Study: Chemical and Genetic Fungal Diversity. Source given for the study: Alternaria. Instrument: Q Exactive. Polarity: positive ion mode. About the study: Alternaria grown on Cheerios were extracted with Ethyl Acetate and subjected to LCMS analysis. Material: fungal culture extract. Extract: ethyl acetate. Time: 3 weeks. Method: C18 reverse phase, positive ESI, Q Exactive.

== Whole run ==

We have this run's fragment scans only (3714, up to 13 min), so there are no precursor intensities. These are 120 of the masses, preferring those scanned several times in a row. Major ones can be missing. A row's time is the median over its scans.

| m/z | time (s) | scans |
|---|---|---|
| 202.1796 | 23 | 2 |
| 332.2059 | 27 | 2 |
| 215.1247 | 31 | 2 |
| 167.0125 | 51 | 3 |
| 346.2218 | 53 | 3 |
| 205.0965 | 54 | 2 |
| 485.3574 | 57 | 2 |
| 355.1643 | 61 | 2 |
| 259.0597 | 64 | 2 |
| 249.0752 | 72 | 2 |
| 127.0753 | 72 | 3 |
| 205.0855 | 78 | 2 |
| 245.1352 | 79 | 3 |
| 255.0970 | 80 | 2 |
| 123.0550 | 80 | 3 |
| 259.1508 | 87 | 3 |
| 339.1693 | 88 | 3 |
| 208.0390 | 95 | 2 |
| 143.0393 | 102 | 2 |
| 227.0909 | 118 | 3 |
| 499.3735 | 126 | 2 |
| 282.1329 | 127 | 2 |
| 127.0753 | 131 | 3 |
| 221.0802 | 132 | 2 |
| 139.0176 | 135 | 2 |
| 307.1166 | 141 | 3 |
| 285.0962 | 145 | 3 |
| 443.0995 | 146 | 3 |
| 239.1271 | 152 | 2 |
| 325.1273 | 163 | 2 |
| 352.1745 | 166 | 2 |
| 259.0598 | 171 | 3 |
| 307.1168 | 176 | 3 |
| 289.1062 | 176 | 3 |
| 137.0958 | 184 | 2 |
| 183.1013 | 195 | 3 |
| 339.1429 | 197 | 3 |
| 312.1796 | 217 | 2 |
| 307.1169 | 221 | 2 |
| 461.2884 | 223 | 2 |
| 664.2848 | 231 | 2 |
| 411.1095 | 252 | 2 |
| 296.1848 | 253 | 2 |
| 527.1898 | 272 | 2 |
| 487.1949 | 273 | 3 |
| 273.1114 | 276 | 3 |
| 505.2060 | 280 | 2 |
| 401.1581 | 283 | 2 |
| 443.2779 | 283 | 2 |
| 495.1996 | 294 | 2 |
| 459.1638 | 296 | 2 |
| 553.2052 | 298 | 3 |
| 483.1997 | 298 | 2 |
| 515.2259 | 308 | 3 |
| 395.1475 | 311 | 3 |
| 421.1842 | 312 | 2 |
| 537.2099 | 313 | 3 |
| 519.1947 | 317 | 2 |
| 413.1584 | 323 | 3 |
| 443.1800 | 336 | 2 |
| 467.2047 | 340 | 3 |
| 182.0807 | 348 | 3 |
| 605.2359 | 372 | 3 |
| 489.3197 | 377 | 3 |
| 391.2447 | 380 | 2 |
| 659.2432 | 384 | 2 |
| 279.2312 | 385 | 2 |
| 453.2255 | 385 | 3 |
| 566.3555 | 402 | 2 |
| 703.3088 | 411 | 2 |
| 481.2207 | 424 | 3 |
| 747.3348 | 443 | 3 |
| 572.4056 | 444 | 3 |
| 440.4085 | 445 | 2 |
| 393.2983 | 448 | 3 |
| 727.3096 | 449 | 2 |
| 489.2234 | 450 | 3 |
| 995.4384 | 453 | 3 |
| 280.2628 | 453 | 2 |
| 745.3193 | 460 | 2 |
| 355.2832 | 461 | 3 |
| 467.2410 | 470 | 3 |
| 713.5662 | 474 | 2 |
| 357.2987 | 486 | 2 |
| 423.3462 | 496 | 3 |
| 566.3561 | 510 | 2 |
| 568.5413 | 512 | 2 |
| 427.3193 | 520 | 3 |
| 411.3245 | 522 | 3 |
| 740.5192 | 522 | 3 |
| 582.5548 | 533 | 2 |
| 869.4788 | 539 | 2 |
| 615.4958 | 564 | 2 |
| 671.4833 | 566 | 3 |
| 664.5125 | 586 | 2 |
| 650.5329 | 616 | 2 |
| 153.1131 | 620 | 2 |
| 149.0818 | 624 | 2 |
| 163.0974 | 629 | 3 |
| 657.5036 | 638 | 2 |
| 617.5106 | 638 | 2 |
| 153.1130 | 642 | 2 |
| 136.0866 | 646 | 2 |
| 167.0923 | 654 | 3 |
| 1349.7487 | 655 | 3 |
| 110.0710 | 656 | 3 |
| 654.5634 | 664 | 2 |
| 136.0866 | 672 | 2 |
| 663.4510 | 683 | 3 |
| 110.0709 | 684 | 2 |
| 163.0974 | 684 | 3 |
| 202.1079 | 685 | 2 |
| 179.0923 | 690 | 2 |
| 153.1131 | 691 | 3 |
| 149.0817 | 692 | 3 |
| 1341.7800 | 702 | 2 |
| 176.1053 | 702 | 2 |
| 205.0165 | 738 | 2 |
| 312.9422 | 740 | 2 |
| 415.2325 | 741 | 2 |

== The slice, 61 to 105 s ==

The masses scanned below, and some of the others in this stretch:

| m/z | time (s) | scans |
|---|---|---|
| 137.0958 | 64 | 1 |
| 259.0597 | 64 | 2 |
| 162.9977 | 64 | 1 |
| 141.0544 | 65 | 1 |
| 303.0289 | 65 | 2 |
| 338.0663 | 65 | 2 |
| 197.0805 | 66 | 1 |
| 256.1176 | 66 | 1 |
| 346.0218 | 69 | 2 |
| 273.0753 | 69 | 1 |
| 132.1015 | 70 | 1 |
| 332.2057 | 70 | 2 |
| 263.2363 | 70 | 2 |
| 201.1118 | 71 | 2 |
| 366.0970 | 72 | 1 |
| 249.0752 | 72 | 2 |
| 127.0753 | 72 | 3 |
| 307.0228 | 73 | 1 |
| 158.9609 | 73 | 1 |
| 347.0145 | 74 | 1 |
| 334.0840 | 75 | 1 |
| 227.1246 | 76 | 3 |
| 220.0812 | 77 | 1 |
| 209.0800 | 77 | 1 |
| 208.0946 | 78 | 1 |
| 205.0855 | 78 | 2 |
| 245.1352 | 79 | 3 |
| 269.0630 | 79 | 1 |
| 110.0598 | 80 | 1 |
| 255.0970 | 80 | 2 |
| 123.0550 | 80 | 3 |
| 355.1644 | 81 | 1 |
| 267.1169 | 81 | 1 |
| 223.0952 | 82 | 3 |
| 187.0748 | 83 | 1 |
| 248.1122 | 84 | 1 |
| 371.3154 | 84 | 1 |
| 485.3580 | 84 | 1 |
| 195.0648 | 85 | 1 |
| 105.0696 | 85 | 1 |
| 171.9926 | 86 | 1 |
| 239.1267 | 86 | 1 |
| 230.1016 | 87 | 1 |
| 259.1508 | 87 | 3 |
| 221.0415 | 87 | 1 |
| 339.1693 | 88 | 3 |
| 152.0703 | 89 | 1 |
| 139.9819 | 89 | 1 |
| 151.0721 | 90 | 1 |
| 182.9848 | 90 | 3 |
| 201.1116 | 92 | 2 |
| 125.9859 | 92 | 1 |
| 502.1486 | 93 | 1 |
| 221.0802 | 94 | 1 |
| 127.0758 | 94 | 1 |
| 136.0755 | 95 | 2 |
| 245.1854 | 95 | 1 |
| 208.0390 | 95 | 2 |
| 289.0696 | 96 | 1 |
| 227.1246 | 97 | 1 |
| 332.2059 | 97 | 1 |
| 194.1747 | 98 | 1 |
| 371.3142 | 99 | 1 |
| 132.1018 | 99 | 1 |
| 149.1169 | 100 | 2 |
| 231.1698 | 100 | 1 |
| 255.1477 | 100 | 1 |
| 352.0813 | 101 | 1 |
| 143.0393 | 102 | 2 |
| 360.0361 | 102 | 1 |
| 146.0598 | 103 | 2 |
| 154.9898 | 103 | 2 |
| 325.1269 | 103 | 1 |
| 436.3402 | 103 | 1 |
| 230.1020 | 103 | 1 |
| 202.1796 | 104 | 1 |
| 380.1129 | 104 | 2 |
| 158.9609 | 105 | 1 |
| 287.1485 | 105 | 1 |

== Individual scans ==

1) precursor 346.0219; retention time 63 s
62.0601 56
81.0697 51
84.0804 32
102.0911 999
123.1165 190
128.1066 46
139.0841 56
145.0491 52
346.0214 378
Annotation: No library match. No confident formula. Fragments with one fitting formula: 145.0491 C6H9O4+, 123.1165 C9H15+, 102.0911 C5H12NO+, 81.0697 C6H9+, 62.0601 C2H8NO+.

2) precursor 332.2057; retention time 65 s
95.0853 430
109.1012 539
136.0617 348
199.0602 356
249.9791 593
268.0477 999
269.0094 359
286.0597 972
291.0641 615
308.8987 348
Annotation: Composition C16H30NO6+; not identified further. This scan alone may not settle the call.

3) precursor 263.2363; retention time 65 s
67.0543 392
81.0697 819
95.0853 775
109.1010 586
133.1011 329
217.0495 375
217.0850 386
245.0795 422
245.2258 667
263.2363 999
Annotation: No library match. No confident formula. Neutral losses: H2O to 245.2258. Fragments with one fitting formula: 133.1011 C10H13+, 109.1010 C8H13+, 95.0853 C7H11+, 81.0697 C6H9+, 67.0543 C5H7+.

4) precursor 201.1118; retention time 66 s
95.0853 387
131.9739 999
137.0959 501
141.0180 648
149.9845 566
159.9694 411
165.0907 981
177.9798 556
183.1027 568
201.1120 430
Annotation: Composition C10H17O4+; not identified further. This scan alone may not settle the call.

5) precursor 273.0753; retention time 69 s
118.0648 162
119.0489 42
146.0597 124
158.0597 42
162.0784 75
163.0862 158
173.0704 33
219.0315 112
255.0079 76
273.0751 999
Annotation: Likely calcium adduct ion: CaC9H17N2O5+.

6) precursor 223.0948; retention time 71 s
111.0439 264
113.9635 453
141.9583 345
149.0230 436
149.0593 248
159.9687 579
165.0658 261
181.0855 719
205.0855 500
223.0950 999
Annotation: Likely formula C12H14O4 ([M+H]+, ion C12H15O4+).

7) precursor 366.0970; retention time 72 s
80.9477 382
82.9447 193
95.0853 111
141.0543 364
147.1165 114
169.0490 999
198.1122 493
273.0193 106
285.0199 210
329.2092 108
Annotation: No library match. No confident formula. Fragments with one fitting formula: 147.1165 C11H15+, 141.0543 C7H9O3+, 95.0853 C7H11+.

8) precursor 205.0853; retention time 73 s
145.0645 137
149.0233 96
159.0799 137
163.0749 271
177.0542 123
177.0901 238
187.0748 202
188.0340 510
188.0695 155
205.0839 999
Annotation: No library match. No confident formula. Neutral losses: H2O to 187.0748, CO to 177.0901, C2H2O to 163.0749, CH2O2 to 159.0799.

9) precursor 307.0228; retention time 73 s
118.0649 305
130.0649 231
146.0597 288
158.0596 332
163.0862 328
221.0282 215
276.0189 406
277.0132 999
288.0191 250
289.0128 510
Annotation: Reads as metal adduct ion.

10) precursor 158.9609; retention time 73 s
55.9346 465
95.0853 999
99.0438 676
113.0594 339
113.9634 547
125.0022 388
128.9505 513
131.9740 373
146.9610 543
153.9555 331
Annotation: Likely iron adduct ion: FeC3H5NO3+.

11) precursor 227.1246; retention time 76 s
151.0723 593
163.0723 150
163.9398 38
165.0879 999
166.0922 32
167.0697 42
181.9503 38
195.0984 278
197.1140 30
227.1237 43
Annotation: Tentative composition C10H20NaO4+. The call may need more than this one scan.
Fragment ions:
151.0723 C7H12NaO2+
165.0879 C8H14NaO2+
195.0984 C9H16NaO3+
227.1237 precursor

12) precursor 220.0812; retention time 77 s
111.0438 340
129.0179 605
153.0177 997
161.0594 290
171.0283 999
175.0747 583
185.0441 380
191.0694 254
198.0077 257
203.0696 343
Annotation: Likely formula C8H10O6 ([M+NH4]+, ion C8H14NO6+).
Fragment ions:
111.0438 C6H7O2+
129.0179 C5H5O4+
153.0177 C7H5O4+
171.0283 C7H7O5+
185.0441 C8H9O5+

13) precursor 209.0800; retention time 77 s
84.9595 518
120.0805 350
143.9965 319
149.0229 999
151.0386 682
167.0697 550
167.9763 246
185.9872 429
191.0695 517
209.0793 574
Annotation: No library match. Formula candidates: C11H13O4+, score 0.89. Assuming C11H13O4+: fragment formulas: 191.0695 C11H11O3+, 167.0697 C9H11O3+, 151.0386 C8H7O3+, 149.0229 C8H5O3+. Neutral losses: H2O to 191.0695, C2H2O to 167.0697.

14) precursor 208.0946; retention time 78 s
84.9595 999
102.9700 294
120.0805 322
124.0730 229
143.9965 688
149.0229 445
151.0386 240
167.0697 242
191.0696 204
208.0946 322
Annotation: Tentative composition C9H15NNaO3+. This ion alone may not settle the call. Some main peaks are unassigned, so the spectrum may be mixed.

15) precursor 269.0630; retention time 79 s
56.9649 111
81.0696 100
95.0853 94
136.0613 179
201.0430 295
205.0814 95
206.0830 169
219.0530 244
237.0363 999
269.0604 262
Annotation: Tentative composition C10H14NaO7+. The call may need more than this one scan.
Fragment ions:
81.0696 C6H9+
95.0853 C7H11+
237.0363 C9H10NaO6+
269.0604 precursor

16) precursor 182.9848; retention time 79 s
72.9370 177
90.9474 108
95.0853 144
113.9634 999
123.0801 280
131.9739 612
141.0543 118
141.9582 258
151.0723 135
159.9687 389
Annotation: Likely iron adduct ion: FeC5H7N2O2+. This scan alone may not settle the call.

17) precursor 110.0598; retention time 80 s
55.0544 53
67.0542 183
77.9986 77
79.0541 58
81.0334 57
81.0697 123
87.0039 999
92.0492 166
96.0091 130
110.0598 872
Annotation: Likely formula C6H7NO ([M+H]+, ion C6H8NO+).

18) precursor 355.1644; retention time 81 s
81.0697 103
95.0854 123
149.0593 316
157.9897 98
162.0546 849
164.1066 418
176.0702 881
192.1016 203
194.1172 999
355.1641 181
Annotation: Likely formula C20H22N2O4 ([M+H]+, ion C20H23N2O4+).
Fragment ions:
81.0697 C6H9+
95.0854 C7H11+
149.0593 C9H9O2+
162.0546 C9H8NO2+
164.1066 C10H14NO+
176.0702 C10H10NO2+
192.1016 C11H14NO2+
194.1172 C11H16NO2+
355.1641 precursor

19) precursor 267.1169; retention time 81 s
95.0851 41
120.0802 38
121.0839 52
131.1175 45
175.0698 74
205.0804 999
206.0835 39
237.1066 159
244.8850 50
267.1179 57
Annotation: Likely formula C8H16N6O3 ([M+Na]+, ion C8H16N6NaO3+). This scan alone may not settle the call.
Possible structures for C8H16N6O3 [M+Na]+ (probability):
COCN(COC)c1nc(N)nc(NCO)n1 (34%)
COCNc1nc(NCO)nc(NCOC)n1 (7%)
COCNc1nc(N)nc(N(CO)COC)n1 (4%)
not listed (55%)
Fragment ions:
131.1175 C6H15N2O+
205.0804 C6H10N6NaO+
237.1066 C7H14N6NaO2+
267.1179 precursor

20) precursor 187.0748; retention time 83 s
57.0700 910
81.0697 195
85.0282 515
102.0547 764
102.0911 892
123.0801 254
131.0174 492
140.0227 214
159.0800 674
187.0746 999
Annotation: Tentative composition C12H11O2+.

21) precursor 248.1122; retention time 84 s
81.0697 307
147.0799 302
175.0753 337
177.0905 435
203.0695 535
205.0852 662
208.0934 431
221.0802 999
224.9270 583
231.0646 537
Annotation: Composition C10H18NO6+; not identified further. This ion alone may not settle the call. Some main peaks are unassigned, so the spectrum may be mixed.

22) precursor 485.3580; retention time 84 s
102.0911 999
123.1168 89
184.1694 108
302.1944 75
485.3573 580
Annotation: Likely CC1(C)CC(OC(=O)CCC(=O)OC2CC(C)(C)N(CCO)C(C)(C)C2)CC(C)(C)N1CCO (C26H48N2O6, [M+H]+). Likely class: Piperidines.
Possible structures for C26H48N2O6 [M+H]+ (probability):
CC1(C)CC(OC(=O)CCC(=O)OC2CC(C)(C)N(CCO)C(C)(C)C2)CC(C)(C)N1CCO (72%)
CCON1C(C)(C)CC(OC(=O)CCC(=O)OC2CC(C)(C)N(OCC)C(C)(C)C2)CC1(C)C (4%)
not listed (24%)
Fragment ions:
102.0911 C5H12NO+
123.1168 C9H15+
184.1694 C11H22NO+ from *C1CC(C)(C)N(CCO)C(C)(C)C1
302.1944 C15H28NO5+ from *OC(=O)CCC(=O)OC1CC(C)(C)N(CCO)C(C)(C)C1
485.3573 precursor

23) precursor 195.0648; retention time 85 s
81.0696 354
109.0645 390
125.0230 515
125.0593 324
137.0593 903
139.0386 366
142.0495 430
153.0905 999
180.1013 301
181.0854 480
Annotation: Likely formula C10H10O4 ([M+H]+, ion C10H11O4+).
Fragment ions:
81.0696 C6H9+
109.0645 C7H9O+
125.0230 C6H5O3+
125.0593 C7H9O2+
137.0593 C8H9O2+
139.0386 C7H7O3+

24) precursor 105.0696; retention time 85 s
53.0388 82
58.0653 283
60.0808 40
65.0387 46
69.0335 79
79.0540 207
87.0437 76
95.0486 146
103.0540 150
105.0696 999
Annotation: Composition C8H9+; not identified further.

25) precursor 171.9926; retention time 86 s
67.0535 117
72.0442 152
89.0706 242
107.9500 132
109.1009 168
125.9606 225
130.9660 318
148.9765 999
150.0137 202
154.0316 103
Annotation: Reads as inorganic or metal-containing ion.

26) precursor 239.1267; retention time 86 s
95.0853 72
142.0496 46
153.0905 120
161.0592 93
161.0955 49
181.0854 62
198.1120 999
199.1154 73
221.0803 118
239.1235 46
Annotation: Likely formula C13H18O4 ([M+H]+, ion C13H19O4+). Some main peaks are unassigned, so the spectrum may be mixed.

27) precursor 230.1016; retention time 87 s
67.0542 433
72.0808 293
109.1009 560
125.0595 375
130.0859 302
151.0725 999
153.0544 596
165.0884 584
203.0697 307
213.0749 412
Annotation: Composition C10H16NO5+; not identified further. This scan alone may not settle the call.
Fragment ions:
67.0542 C5H7+
109.1009 C8H13+
125.0595 C7H9O2+
153.0544 C8H9O3+
213.0749 C10H13O5+

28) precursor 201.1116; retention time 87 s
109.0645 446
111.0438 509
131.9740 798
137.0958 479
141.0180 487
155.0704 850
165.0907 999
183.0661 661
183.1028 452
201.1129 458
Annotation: Likely formula C10H16O4 ([M+H]+, ion C10H17O4+).
Fragment ions:
109.0645 C7H9O+
111.0438 C6H7O2+
137.0958 C9H13O+
155.0704 C8H11O3+
165.0907 C10H13O2+
201.1129 precursor

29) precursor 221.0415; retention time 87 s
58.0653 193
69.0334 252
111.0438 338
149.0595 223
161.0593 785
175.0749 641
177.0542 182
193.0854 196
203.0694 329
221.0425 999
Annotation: Likely formula C9H10O5 ([M+Na]+, ion C9H10NaO5+).

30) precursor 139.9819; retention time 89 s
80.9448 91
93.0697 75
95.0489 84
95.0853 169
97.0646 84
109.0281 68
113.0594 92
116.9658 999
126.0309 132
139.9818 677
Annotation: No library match. No confident formula.

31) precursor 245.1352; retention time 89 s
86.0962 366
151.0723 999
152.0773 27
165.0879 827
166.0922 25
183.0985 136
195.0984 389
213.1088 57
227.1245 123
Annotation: Elutes with scan 19, and together they fit one molecule, C8H16N6O3, as [M+Na]+ there and [M+H]+ here. The ion is then C8H17N6O3+.
Fragment ions:
86.0962 C5H12N+
165.0879 C6H9N6+
183.0985 C6H11N6O+
195.0984 C7H11N6O+
213.1088 C7H13N6O2+
227.1245 C8H15N6O2+

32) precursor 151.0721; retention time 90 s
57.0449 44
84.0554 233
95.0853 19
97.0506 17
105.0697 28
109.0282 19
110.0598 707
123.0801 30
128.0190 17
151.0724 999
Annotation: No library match. No confident formula. Fragments with one fitting formula: 110.0598 C6H8NO+, 84.0554 C3H6N3+, 57.0449 C2H5N2+.

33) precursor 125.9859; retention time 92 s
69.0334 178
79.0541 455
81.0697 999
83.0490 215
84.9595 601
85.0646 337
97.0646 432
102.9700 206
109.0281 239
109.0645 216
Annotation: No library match. No confident formula.

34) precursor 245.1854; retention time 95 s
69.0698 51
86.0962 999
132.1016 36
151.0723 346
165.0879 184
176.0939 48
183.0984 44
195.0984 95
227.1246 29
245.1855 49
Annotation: Likely formula C12H24N2O3 ([M+H]+, ion C12H25N2O3+). Likely class: Carboxylic acids and derivatives.
Possible structures for C12H24N2O3 [M+H]+ (probability):
Isoleucylisoleucine, CCC(C)C(N)C(=O)NC(C(=O)O)C(C)CC (9%)
H-Leu-Ile-OH, CCC(C)C(NC(=O)C(N)CC(C)C)C(=O)O (8%)
Leucylleucine, CC(C)CC(N)C(=O)NC(CC(C)C)C(=O)O (7%)
H-Ile-Leu-OH, CCC(C)C(N)C(=O)NC(CC(C)C)C(=O)O (5%)
not listed (71%)
Fragment ions:
69.0698 C5H9+
86.0962 C5H12N+
245.1855 precursor

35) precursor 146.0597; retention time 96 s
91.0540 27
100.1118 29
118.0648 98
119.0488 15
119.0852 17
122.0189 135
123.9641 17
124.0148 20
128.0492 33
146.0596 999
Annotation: Tentative composition C9H8NO+.

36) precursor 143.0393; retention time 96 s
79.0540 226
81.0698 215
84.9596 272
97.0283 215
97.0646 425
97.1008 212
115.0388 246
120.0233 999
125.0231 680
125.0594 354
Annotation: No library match. No confident formula. Fragments with one fitting formula: 97.0646 C6H9O+, 81.0698 C6H9+, 79.0540 C6H7+.

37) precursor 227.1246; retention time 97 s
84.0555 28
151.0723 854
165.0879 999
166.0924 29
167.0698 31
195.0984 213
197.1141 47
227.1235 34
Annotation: Tentative composition C8H15N6O2+. This ion alone may not settle the call.
Fragment ions:
165.0879 C6H9N6+
195.0984 C7H11N6O+
197.1141 C7H13N6O+
227.1235 precursor

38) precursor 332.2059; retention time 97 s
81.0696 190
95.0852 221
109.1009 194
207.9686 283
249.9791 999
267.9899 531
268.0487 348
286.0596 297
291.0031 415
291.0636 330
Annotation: Tentative composition C16H30NO6+. This scan alone may not settle the call. Some main peaks are unassigned, so the spectrum may be mixed.

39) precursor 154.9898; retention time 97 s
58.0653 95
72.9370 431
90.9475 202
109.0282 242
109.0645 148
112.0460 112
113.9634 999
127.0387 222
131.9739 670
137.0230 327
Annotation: Likely iron adduct ion: FeC4H7N2O+.

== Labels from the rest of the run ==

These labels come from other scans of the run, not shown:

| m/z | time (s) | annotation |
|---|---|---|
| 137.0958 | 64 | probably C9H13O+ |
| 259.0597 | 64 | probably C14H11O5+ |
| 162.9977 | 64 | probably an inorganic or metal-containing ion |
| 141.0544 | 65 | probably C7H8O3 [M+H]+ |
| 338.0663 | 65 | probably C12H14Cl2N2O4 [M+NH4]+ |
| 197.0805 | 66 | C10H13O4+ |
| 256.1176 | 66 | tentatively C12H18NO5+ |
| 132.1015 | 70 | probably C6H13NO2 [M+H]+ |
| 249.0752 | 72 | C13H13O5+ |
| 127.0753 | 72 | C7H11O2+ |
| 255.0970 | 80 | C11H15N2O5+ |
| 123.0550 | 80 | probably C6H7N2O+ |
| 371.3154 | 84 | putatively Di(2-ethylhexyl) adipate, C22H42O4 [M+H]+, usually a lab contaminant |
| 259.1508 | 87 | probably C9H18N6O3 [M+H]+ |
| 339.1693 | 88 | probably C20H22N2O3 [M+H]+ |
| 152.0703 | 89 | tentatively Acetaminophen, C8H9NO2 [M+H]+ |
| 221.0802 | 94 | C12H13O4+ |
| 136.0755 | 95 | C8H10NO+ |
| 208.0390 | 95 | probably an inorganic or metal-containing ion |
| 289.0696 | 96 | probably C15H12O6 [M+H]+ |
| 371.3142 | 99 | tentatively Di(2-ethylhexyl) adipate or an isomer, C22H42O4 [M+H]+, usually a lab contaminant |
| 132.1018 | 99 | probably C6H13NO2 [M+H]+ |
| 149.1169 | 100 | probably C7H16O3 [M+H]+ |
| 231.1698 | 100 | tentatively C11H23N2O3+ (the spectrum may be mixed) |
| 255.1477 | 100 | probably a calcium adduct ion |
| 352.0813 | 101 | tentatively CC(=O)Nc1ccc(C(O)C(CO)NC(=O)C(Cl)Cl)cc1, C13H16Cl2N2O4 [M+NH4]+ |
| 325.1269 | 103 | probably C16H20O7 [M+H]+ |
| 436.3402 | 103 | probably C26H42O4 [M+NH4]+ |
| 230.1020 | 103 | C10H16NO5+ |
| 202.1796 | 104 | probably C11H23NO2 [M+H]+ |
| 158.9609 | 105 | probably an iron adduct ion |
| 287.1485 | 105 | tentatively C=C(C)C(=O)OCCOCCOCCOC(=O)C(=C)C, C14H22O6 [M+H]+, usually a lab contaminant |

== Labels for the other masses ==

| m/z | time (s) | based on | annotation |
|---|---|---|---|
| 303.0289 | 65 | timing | probably [M+H-H2O]+ of the molecule that gives 338.0663 (C12H14Cl2N2O4) |
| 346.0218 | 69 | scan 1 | unlabelled |
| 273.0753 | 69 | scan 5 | probably a calcium adduct ion |
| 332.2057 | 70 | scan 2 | probably C16H30NO6+ |
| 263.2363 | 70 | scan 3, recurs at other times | unlabelled (perhaps background, or a peak's tail) |
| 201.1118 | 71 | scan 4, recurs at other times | probably C10H17O4+ (perhaps background, or a peak's tail) |
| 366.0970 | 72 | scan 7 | unlabelled |
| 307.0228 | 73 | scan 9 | probably a metal adduct ion |
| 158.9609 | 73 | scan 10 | probably an iron adduct ion |
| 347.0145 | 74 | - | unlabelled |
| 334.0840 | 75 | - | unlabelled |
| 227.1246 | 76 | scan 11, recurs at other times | tentatively C10H20NaO4+ (perhaps background, or a peak's tail) |
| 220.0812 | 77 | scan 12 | probably C8H10O6 [M+NH4]+ |
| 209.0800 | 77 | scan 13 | unlabelled |
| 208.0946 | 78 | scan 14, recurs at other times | tentatively C9H15NNaO3+ (the spectrum may be mixed) (perhaps background, or a peak's tail) |
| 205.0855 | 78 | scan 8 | unlabelled |
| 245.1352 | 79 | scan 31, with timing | probably [M+H]+ of the molecule that gives 267.1169 (C8H16N6O3) |
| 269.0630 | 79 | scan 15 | tentatively C10H14NaO7+ |
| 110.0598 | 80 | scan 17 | probably C6H7NO [M+H]+ |
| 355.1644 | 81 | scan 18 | probably C20H22N2O4 [M+H]+ |
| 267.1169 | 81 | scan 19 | probably C8H16N6O3 [M+Na]+ |
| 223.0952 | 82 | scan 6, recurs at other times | probably C12H14O4 [M+H]+ (perhaps background, or a peak's tail) |
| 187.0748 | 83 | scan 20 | tentatively C12H11O2+ |
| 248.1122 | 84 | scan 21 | probably C10H18NO6+ (the spectrum may be mixed) |
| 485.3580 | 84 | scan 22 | likely CC1(C)CC(OC(=O)CCC(=O)OC2CC(C)(C)N(CCO)C(C)(C)C2)CC(C)(C)N1CCO, C26H48N2O6 [M+H]+, usually a lab contaminant |
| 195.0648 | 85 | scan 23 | probably C10H10O4 [M+H]+ |
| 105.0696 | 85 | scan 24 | probably C8H9+ |
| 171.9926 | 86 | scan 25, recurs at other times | probably an inorganic or metal-containing ion (perhaps background, or a peak's tail) |
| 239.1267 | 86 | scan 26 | probably C13H18O4 [M+H]+ (the spectrum may be mixed) |
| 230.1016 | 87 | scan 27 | probably C10H16NO5+ |
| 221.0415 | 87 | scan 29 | probably C9H10O5 [M+Na]+ |
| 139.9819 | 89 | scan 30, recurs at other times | unlabelled (perhaps background, or a peak's tail) |
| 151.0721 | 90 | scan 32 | unlabelled |
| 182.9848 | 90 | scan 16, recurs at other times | probably an iron adduct ion (perhaps background, or a peak's tail) |
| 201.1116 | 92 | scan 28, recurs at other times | probably C10H16O4 [M+H]+ (perhaps background, or a peak's tail) |
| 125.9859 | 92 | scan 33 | unlabelled |
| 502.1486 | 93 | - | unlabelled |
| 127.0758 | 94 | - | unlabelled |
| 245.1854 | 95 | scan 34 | probably C12H24N2O3 [M+H]+ |
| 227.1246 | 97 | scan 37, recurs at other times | tentatively C8H15N6O2+ (perhaps background, or a peak's tail) |
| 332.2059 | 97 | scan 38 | tentatively C16H30NO6+ (the spectrum may be mixed) |
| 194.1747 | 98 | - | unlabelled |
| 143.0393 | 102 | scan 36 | unlabelled |
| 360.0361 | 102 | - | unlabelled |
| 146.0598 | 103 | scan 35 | tentatively C9H8NO+ |
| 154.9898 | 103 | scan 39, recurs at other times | probably an iron adduct ion (perhaps background, or a peak's tail) |
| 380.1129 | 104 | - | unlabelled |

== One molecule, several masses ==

- At 65 s, 2 masses probably come from one molecule, C12H14Cl2N2O4: 338.0663 [M+NH4]+ and 303.0289 [M+H-H2O]+.
- At 81 s, 2 masses probably come from one molecule, C8H16N6O3: 267.1169 [M+Na]+ and 245.1352 [M+H]+.